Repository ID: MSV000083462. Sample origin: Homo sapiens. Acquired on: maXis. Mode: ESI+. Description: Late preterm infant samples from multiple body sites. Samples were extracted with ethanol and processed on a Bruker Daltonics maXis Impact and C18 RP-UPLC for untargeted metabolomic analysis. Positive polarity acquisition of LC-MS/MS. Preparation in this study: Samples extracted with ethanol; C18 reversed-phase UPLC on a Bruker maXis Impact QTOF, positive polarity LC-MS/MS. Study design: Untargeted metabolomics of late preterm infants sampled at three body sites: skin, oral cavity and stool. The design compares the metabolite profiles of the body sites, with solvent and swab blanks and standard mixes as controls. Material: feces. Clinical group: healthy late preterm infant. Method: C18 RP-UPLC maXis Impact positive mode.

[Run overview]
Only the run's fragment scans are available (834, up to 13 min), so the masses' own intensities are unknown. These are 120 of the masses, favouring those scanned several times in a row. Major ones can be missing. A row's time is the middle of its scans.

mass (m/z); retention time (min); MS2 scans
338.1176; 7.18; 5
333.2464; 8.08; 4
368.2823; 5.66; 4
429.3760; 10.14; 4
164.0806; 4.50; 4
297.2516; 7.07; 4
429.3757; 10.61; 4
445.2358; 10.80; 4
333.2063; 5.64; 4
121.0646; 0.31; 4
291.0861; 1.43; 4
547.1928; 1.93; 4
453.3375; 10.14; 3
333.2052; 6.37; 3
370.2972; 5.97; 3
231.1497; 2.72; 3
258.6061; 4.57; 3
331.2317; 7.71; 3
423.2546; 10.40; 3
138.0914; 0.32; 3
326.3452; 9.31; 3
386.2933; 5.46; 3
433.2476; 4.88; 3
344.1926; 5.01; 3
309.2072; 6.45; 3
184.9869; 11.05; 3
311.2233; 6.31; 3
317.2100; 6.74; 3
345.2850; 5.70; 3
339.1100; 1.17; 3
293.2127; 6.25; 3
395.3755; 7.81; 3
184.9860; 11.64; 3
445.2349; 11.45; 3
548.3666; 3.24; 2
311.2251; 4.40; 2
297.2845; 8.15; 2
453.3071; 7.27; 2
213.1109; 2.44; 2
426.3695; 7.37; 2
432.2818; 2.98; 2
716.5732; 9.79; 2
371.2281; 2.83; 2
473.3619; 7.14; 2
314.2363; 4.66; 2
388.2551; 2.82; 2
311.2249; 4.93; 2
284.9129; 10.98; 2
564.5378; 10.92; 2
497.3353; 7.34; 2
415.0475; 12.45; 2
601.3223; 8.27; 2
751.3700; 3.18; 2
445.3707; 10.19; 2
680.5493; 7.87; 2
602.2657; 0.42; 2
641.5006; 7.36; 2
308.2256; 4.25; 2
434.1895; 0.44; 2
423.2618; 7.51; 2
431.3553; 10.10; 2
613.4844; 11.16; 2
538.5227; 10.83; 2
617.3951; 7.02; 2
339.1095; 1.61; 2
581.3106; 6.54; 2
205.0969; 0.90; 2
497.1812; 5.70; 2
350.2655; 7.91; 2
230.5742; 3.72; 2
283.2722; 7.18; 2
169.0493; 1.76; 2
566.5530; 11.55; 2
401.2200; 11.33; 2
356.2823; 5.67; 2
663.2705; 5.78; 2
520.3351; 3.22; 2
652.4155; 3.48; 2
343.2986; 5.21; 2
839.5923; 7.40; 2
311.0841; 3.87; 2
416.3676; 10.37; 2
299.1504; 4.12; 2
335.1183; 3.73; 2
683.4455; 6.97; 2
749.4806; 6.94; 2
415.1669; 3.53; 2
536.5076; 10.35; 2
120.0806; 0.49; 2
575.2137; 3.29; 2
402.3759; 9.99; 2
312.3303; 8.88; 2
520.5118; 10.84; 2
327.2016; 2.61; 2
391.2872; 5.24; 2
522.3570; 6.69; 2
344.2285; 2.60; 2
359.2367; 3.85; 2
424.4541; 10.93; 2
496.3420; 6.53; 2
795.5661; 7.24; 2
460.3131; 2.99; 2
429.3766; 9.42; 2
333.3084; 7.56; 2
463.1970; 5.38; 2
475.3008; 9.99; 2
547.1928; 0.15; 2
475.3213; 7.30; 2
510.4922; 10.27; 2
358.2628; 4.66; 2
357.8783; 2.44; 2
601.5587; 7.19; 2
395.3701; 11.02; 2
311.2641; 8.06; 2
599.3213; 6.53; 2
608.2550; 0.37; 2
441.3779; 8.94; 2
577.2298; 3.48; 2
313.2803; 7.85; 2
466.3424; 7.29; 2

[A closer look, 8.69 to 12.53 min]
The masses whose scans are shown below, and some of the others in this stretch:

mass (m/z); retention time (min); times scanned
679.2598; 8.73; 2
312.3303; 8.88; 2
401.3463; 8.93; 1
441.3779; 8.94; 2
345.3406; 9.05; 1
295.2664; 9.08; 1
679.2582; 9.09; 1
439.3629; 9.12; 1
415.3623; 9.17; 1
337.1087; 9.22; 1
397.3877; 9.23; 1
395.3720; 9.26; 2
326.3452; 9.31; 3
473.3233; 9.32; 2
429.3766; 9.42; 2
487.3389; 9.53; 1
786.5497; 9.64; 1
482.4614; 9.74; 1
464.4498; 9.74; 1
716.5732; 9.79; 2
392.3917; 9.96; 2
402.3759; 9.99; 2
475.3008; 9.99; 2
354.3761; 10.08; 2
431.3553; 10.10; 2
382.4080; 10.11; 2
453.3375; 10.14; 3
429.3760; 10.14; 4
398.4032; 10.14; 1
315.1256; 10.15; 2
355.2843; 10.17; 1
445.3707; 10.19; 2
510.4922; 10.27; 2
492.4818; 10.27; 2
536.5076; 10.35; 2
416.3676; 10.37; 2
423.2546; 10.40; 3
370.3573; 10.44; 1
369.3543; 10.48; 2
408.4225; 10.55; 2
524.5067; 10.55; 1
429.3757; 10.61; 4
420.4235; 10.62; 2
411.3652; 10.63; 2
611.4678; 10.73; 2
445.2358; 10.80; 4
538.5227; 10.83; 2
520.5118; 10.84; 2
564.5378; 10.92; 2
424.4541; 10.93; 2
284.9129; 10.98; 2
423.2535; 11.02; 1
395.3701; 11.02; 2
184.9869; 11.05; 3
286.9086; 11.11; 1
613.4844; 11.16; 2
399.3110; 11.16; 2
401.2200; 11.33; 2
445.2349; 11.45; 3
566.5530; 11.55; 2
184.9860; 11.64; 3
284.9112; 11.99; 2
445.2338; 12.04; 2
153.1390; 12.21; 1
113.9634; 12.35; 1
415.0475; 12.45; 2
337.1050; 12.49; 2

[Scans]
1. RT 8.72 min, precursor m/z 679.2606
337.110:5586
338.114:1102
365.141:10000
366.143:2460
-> Tentative formulas, best first: C33H43O15+, score 0.30; C31H44NaO15+, score 0.10. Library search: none.

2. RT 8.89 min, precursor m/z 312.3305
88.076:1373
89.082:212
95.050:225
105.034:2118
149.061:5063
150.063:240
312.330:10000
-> Ion formula C20H42NO+; adduct and structure open. A better scan would help confirm this.

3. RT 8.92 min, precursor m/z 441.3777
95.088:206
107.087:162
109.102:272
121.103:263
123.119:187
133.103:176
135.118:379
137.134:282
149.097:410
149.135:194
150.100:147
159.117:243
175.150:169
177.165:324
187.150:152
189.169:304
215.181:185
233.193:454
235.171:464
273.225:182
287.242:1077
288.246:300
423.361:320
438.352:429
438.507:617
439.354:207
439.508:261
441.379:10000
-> Likely formula C30H48O2 ([M+H]+, ion C30H49O2+). A better scan would help confirm this.
Ranked candidates for C30H48O2 [M+H]+: 11-oxo-alpha-amyrin, CC1CCC2(C)CCC3(C)C(=CC(=O)C4C5(C)CCC(O)C(C)(C)C5CCC43C)C2C1C (0.12) | 11-oxo-beta-amyrin, CC1(C)CCC2(C)CCC3(C)C(=CC(=O)C4C5(C)CCC(O)C(C)(C)C5CCC43C)C2C1 (0.10) | not listed (0.78)
Peak assignments: 107.087 C8H11+ | 109.102 C8H13+ | 121.103 C9H13+ | 123.119 C9H15+ | 133.103 C10H13+ | 135.118 C10H15+ | 137.134 C10H17+ | 149.097 C10H13O+ | 159.117 C12H15+ | 175.150 C13H19+ | 177.165 C13H21+ | 187.150 C14H19+ | 215.181 C16H23+ | 233.193 C16H25O+ | 235.171 C15H23O2+ | 273.225 C19H29O+ | 423.361 C30H47O+ | 441.379 C30H49O2+ (precursor)

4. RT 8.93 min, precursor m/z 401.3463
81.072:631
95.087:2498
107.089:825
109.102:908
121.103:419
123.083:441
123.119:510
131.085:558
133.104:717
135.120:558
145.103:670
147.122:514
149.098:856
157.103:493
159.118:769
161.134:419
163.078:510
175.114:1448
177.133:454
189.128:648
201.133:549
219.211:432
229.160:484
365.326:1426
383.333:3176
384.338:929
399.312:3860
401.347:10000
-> Likely formula C27H44O2 ([M+H]+, ion C27H45O2+). Class: Steroids and steroid derivatives. A better scan would help confirm this.
Peak assignments: 81.072 C6H9+ | 95.087 C7H11+ | 109.102 C8H13+ | 121.103 C9H13+ | 131.085 C10H11+ | 145.103 C11H13+ | 149.098 C10H13O+ | 157.103 C12H13+ | 159.118 C12H15+ | 161.134 C12H17+ | 175.114 C12H15O+ | 189.128 C13H17O+ | 219.211 C16H27+ | 229.160 C16H21O+ | 383.333 C27H43O+ | 401.347 C27H45O2+ (precursor)

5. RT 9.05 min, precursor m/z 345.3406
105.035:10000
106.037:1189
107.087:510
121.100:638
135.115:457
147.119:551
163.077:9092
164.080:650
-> Low-mass fragments fit 107.087 C8H11+. Tentative formulas, best first: C21H45O3+, score 0.31. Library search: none.

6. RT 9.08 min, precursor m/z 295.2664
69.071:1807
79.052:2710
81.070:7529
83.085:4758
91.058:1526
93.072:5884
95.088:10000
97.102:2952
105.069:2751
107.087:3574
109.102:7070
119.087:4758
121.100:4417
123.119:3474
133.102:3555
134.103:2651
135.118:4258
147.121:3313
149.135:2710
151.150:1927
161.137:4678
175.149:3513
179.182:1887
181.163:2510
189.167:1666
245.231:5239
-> Best ion formula, uncertain: C19H35O2+.
Peak assignments: 69.071 C5H9+ | 81.070 C6H9+ | 83.085 C6H11+ | 93.072 C7H9+ | 95.088 C7H11+ | 97.102 C7H13+ | 105.069 C8H9+ | 107.087 C8H11+ | 109.102 C8H13+ | 119.087 C9H11+ | 121.100 C9H13+ | 123.119 C9H15+ | 133.102 C10H13+ | 135.118 C10H15+ | 151.150 C11H19+

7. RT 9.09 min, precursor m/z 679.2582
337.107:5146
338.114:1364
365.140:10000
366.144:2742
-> Tentative formulas, best first: C33H43O15+, score 0.23; C40H39O10+, score 0.12; C31H44NaO15+, score 0.10. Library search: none.

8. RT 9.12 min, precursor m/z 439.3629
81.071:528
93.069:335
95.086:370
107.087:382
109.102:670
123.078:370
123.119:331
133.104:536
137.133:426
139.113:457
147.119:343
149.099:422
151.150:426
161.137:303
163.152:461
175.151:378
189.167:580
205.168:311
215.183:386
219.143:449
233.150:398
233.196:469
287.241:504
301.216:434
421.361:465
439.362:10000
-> Best ion formula, uncertain: C30H47O2+.

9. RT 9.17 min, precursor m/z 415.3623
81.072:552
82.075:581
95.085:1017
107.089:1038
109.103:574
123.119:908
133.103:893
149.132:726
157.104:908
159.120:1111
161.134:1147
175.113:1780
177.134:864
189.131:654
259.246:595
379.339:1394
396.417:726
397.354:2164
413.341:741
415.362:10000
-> Ion formula C28H47O2+; adduct and structure open. A better scan would help confirm this.

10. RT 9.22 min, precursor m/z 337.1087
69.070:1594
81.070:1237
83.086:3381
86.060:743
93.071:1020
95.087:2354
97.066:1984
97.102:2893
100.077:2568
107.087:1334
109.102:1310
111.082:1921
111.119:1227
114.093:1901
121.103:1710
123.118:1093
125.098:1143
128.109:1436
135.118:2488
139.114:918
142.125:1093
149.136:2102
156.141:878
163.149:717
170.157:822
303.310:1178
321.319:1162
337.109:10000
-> Best ion formula, uncertain: C18H18NaO5+. A better scan would help confirm this.
Peak assignments: 69.070 C5H9+ | 81.070 C6H9+ | 83.086 C6H11+ | 93.071 C7H9+ | 95.087 C7H11+ | 97.066 C6H9O+ | 97.102 C7H13+ | 107.087 C8H11+ | 109.102 C8H13+ | 111.082 C7H11O+ | 121.103 C9H13+ | 125.098 C8H13O+ | 135.118 C10H15+

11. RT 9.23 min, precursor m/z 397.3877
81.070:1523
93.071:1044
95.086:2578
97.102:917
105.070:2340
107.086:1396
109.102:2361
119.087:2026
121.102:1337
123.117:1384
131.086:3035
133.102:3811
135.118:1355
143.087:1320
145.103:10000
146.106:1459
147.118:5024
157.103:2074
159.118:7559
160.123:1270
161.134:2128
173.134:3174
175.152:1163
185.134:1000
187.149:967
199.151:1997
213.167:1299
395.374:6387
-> Best ion formula, uncertain: C29H49+. A better scan would help confirm this.
Peak assignments: 81.070 C6H9+ | 93.071 C7H9+ | 95.086 C7H11+ | 97.102 C7H13+ | 105.070 C8H9+ | 107.086 C8H11+ | 109.102 C8H13+ | 119.087 C9H11+ | 121.102 C9H13+ | 123.117 C9H15+ | 131.086 C10H11+ | 133.102 C10H13+ | 135.118 C10H15+ | 143.087 C11H11+ | 145.103 C11H13+ | 147.118 C11H15+ | 157.103 C12H13+ | 159.118 C12H15+ | 161.134 C12H17+ | 173.134 C13H17+ | 185.134 C14H17+ | 187.149 C14H19+

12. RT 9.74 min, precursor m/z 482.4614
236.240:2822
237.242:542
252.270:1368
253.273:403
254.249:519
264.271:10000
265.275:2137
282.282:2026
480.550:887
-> ceramide; Cer 18:1;O2/12:0; C30H59NO3; [M+H]+. Double-bond positions are not determined.
Peak assignments: 236.240 C16H30N+ | 252.270 C17H34N+ | 254.249 C16H32NO+ | 264.271 C18H34N+ | 282.282 C18H36NO+

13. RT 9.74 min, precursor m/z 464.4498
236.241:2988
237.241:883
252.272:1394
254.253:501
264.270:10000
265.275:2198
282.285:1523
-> Comes out with scan 12, and together they fit one molecule, C30H59NO3, as [M+H]+ there and [M+H-H2O]+ here. Fragments are those of a ceramide. Mass fits Cer 18:1;O2/12:0, C30H59NO3, as [M+H-H2O]+.
Peak assignments: 264.270 C18H34N+

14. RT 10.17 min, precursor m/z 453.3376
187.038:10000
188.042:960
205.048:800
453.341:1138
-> Best ion formula, uncertain: C28H46NaO3+.
Ranked candidates for C28H46O3 [M+Na]+: Cc1c(O)cc2c(c1C=O)OC(C)(CCCC(C)CCCC(C)CCCC(C)C)CC2 (0.11) | Cc1cc(O)c(C=O)c2c1OC(C)(CCCC(C)CCCC(C)CCCC(C)C)CC2 (0.10) | CC(=O)c1c(O)ccc2c1OC(C)(CCCC(C)CCCC(C)CCCC(C)C)CC2 (0.06) | CC(=O)c1cc2c(cc1O)OC(C)(CCCC(C)CCCC(C)CCCC(C)C)CC2 (0.04) | not listed (0.69)

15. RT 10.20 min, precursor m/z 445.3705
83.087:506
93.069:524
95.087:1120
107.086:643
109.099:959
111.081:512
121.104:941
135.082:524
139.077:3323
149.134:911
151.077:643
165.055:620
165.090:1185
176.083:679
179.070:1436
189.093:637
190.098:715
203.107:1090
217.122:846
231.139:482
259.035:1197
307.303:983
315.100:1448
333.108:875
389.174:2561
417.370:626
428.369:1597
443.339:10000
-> Ion formula C29H49O3+; adduct and structure open. A better scan would help confirm this.

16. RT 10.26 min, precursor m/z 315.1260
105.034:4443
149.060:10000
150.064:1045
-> [M+H]+ of C18H18O5; probably Diethylene glycol dibenzoate, O=C(OCCOCCOC(=O)c1ccccc1)c1ccccc1 or a near isomer.
Ranked candidates for C18H18O5 [M+H]+: Diethylene glycol dibenzoate, O=C(OCCOCCOC(=O)c1ccccc1)c1ccccc1 (0.42) | not listed (0.58)
Peak assignments: 105.034 C7H5O+ | 149.060 C9H9O2+

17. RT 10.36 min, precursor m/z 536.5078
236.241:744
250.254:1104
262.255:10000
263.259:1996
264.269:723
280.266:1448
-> Tentatively the lipid Cer 34:2;O2 (C34H65NO3, [M+H]+).
Peak assignments: 250.254 C17H32N+ | 262.255 C18H32N+ | 264.269 C18H34N+ | 280.266 C18H34NO+

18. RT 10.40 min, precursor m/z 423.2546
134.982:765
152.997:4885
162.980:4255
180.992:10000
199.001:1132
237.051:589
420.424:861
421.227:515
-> Likely formula C20H39O7P ([M+H]+, ion C20H40O7P+). A better scan would help confirm this.
Ranked candidates for C20H39O7P [M+H]+: dibutyl 2-dibutoxyphosphorylbutanedioate, CCCCOC(=O)CC(C(=O)OCCCC)P(=O)(OCCCC)OCCCC (0.30) | (1,4-dioctoxy-1,4-dioxobutan-2-yl)phosphonic acid, CCCCCCCCOC(=O)CC(C(=O)OCCCCCCCC)P(=O)(O)O (0.11) | not listed (0.59)
Peak assignments: 152.997 C3H6O5P+ | 162.980 C4H4O5P+ | 180.992 C4H6O6P+ | 199.001 C4H8O7P+ | 237.051 C8H14O6P+

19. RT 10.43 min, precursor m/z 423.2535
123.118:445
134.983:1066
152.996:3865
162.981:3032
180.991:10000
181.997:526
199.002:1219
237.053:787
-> Likely formula C20H39O7P ([M+H]+, ion C20H40O7P+). A better scan would help confirm this.
Ranked candidates for C20H39O7P [M+H]+: dibutyl 2-dibutoxyphosphorylbutanedioate, CCCCOC(=O)CC(C(=O)OCCCC)P(=O)(OCCCC)OCCCC (0.30) | (1,4-dioctoxy-1,4-dioxobutan-2-yl)phosphonic acid, CCCCCCCCOC(=O)CC(C(=O)OCCCCCCCC)P(=O)(O)O (0.11) | not listed (0.59)
Peak assignments: 123.118 C9H15+ | 134.983 C3H4O4P+ | 152.996 C3H6O5P+ | 162.981 C4H4O5P+ | 180.991 C4H6O6P+ | 237.053 C8H14O6P+

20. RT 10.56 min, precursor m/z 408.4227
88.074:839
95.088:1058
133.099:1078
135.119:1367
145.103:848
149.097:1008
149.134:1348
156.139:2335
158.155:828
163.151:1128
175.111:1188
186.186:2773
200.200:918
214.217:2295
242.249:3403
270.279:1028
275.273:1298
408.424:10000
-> Likely formula C27H53NO ([M+H]+, ion C27H54NO+). A better scan would help confirm this.
Ranked candidates for C27H53NO [M+H]+: N-pentyldocos-11-enamide, CCCCCCCCCCC=CCCCCCCCCCC(=O)NCCCCC (0.28) | not listed (0.72)
Peak assignments: 88.074 C4H10NO+ | 149.134 C11H17+ | 156.139 C9H18NO+ | 158.155 C9H20NO+ | 186.186 C11H24NO+ | 200.200 C12H26NO+ | 214.217 C13H28NO+ | 242.249 C15H32NO+ | 270.279 C17H36NO+ | 408.424 C27H54NO+ (precursor)

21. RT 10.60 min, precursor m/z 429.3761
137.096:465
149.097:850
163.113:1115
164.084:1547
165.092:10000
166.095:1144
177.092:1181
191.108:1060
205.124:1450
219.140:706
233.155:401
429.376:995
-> Likely formula C29H48O2 ([M+H]+, ion C29H49O2+). Class: Prenol lipids.
Peak assignments: 137.096 C9H13O+ | 149.097 C10H13O+ | 163.113 C11H15O+ | 165.092 C10H13O2+ | 177.092 C11H13O2+ | 191.108 C12H15O2+ | 205.124 C13H17O2+ | 219.140 C14H19O2+ | 233.155 C15H21O2+ | 429.376 C29H49O2+ (precursor)

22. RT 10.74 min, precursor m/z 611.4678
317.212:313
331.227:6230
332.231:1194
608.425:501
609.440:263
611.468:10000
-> Tentative formulas, best first: C34H63N2O7+, score 0.12. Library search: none.

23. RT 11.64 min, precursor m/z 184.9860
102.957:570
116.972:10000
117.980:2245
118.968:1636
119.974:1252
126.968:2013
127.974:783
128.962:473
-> Likely inorganic or metal-containing ion.

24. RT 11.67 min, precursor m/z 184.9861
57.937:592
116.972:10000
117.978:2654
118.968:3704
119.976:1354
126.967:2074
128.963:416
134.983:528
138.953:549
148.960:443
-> Likely inorganic or metal-containing ion.

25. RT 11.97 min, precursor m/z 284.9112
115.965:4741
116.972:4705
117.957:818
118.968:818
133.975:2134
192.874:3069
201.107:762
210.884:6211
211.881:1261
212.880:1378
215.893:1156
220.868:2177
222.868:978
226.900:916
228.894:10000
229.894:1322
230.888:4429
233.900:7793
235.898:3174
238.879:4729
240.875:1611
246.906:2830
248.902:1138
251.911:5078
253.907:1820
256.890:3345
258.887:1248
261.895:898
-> Likely inorganic or metal-containing ion.

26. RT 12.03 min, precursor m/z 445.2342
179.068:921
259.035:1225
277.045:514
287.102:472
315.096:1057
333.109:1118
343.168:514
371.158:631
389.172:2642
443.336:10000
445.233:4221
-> Best ion formula, uncertain: C20H39NaO7P+.

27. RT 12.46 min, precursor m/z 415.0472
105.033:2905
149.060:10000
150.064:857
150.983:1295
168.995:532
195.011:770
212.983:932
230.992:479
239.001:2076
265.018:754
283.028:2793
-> Tentative formulas, best first: C15H15N2O10S+, score 0.10. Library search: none.

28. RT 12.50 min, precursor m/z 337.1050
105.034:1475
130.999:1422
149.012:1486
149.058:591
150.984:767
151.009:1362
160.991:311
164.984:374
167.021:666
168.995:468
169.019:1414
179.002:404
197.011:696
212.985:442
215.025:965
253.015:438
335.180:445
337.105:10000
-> Likely metal adduct ion.

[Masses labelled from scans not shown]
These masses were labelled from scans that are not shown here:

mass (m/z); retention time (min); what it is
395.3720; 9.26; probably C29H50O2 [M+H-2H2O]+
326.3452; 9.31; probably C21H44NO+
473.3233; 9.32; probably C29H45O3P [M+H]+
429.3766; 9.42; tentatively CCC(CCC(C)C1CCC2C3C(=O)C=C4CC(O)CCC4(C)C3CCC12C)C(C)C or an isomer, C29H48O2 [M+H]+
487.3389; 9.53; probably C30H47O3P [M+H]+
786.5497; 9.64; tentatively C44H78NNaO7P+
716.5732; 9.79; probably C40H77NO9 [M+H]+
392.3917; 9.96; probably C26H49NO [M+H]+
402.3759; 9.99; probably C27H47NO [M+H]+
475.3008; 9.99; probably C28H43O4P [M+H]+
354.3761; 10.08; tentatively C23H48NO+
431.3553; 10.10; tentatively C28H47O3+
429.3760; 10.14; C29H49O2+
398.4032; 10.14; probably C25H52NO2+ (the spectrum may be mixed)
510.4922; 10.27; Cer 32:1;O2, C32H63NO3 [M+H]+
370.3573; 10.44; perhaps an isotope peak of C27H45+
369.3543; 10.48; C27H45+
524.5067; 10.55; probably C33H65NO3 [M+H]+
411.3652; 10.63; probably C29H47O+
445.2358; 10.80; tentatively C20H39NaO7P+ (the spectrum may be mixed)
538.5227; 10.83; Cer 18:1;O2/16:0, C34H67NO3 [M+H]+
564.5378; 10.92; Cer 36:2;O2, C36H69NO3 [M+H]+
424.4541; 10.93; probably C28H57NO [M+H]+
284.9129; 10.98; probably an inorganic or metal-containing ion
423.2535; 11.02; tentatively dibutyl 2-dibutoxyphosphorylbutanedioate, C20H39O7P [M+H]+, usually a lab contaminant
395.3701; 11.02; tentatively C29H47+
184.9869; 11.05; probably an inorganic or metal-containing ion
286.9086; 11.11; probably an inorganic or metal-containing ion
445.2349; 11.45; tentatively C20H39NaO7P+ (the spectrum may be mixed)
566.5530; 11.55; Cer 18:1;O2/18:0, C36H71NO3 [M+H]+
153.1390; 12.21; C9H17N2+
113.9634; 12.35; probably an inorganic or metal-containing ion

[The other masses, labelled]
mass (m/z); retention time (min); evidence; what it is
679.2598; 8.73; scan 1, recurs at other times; unknown (perhaps background, or a peak's tail)
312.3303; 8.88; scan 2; probably C20H42NO+
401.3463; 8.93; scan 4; probably C27H44O2 [M+H]+
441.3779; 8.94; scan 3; probably C30H48O2 [M+H]+
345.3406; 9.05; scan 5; unknown
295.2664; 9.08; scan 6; tentatively C19H35O2+
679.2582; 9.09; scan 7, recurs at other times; unknown (perhaps background, or a peak's tail)
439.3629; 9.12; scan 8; tentatively C30H47O2+
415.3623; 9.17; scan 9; probably C28H47O2+
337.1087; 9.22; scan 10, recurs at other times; tentatively C18H18NaO5+ (perhaps background, or a peak's tail)
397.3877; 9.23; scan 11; tentatively C29H49+
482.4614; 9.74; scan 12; Cer 18:1;O2/12:0, C30H59NO3 [M+H]+
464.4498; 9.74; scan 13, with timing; probably [M+H-H2O]+ of the molecule that gives 482.4614 (Cer 18:1;O2/12:0)
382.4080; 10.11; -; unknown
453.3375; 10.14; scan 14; tentatively C28H46NaO3+
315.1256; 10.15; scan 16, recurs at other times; likely Diethylene glycol dibenzoate or an isomer, C18H18O5 [M+H]+, usually a lab contaminant (perhaps background, or a peak's tail)
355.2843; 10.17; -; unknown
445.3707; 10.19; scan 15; probably C29H49O3+
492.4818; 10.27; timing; probably [M+H-H2O]+ of the molecule that gives 510.4922 (Cer 32:1;O2)
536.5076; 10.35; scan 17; tentatively Cer 34:2;O2, C34H65NO3 [M+H]+
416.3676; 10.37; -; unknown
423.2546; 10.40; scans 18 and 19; probably C20H39O7P [M+H]+
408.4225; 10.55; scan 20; probably C27H53NO [M+H]+
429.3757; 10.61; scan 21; probably C29H48O2 [M+H]+
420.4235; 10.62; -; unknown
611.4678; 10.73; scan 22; unknown
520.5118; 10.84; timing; probably [M+H-H2O]+ of the molecule that gives 538.5227 (Cer 18:1;O2/16:0)
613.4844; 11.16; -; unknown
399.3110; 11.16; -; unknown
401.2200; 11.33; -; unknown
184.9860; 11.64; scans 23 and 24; probably an inorganic or metal-containing ion
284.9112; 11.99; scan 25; probably an inorganic or metal-containing ion
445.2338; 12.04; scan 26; tentatively C20H39NaO7P+
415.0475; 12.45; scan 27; unknown
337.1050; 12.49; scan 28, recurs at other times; probably a metal adduct ion (perhaps background, or a peak's tail)

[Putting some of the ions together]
- At 9.74 min, 2 masses probably come from one molecule, Cer 18:1;O2/12:0 (C30H59NO3): 482.4614 [M+H]+ and 464.4498 [M+H-H2O]+.
- At 10.27 min, 2 masses probably come from one molecule, Cer 32:1;O2 (C32H63NO3): 510.4922 [M+H]+ and 492.4818 [M+H-H2O]+.
- At 10.83 min, 2 masses probably come from one molecule, Cer 18:1;O2/16:0 (C34H67NO3): 538.5227 [M+H]+ and 520.5118 [M+H-H2O]+.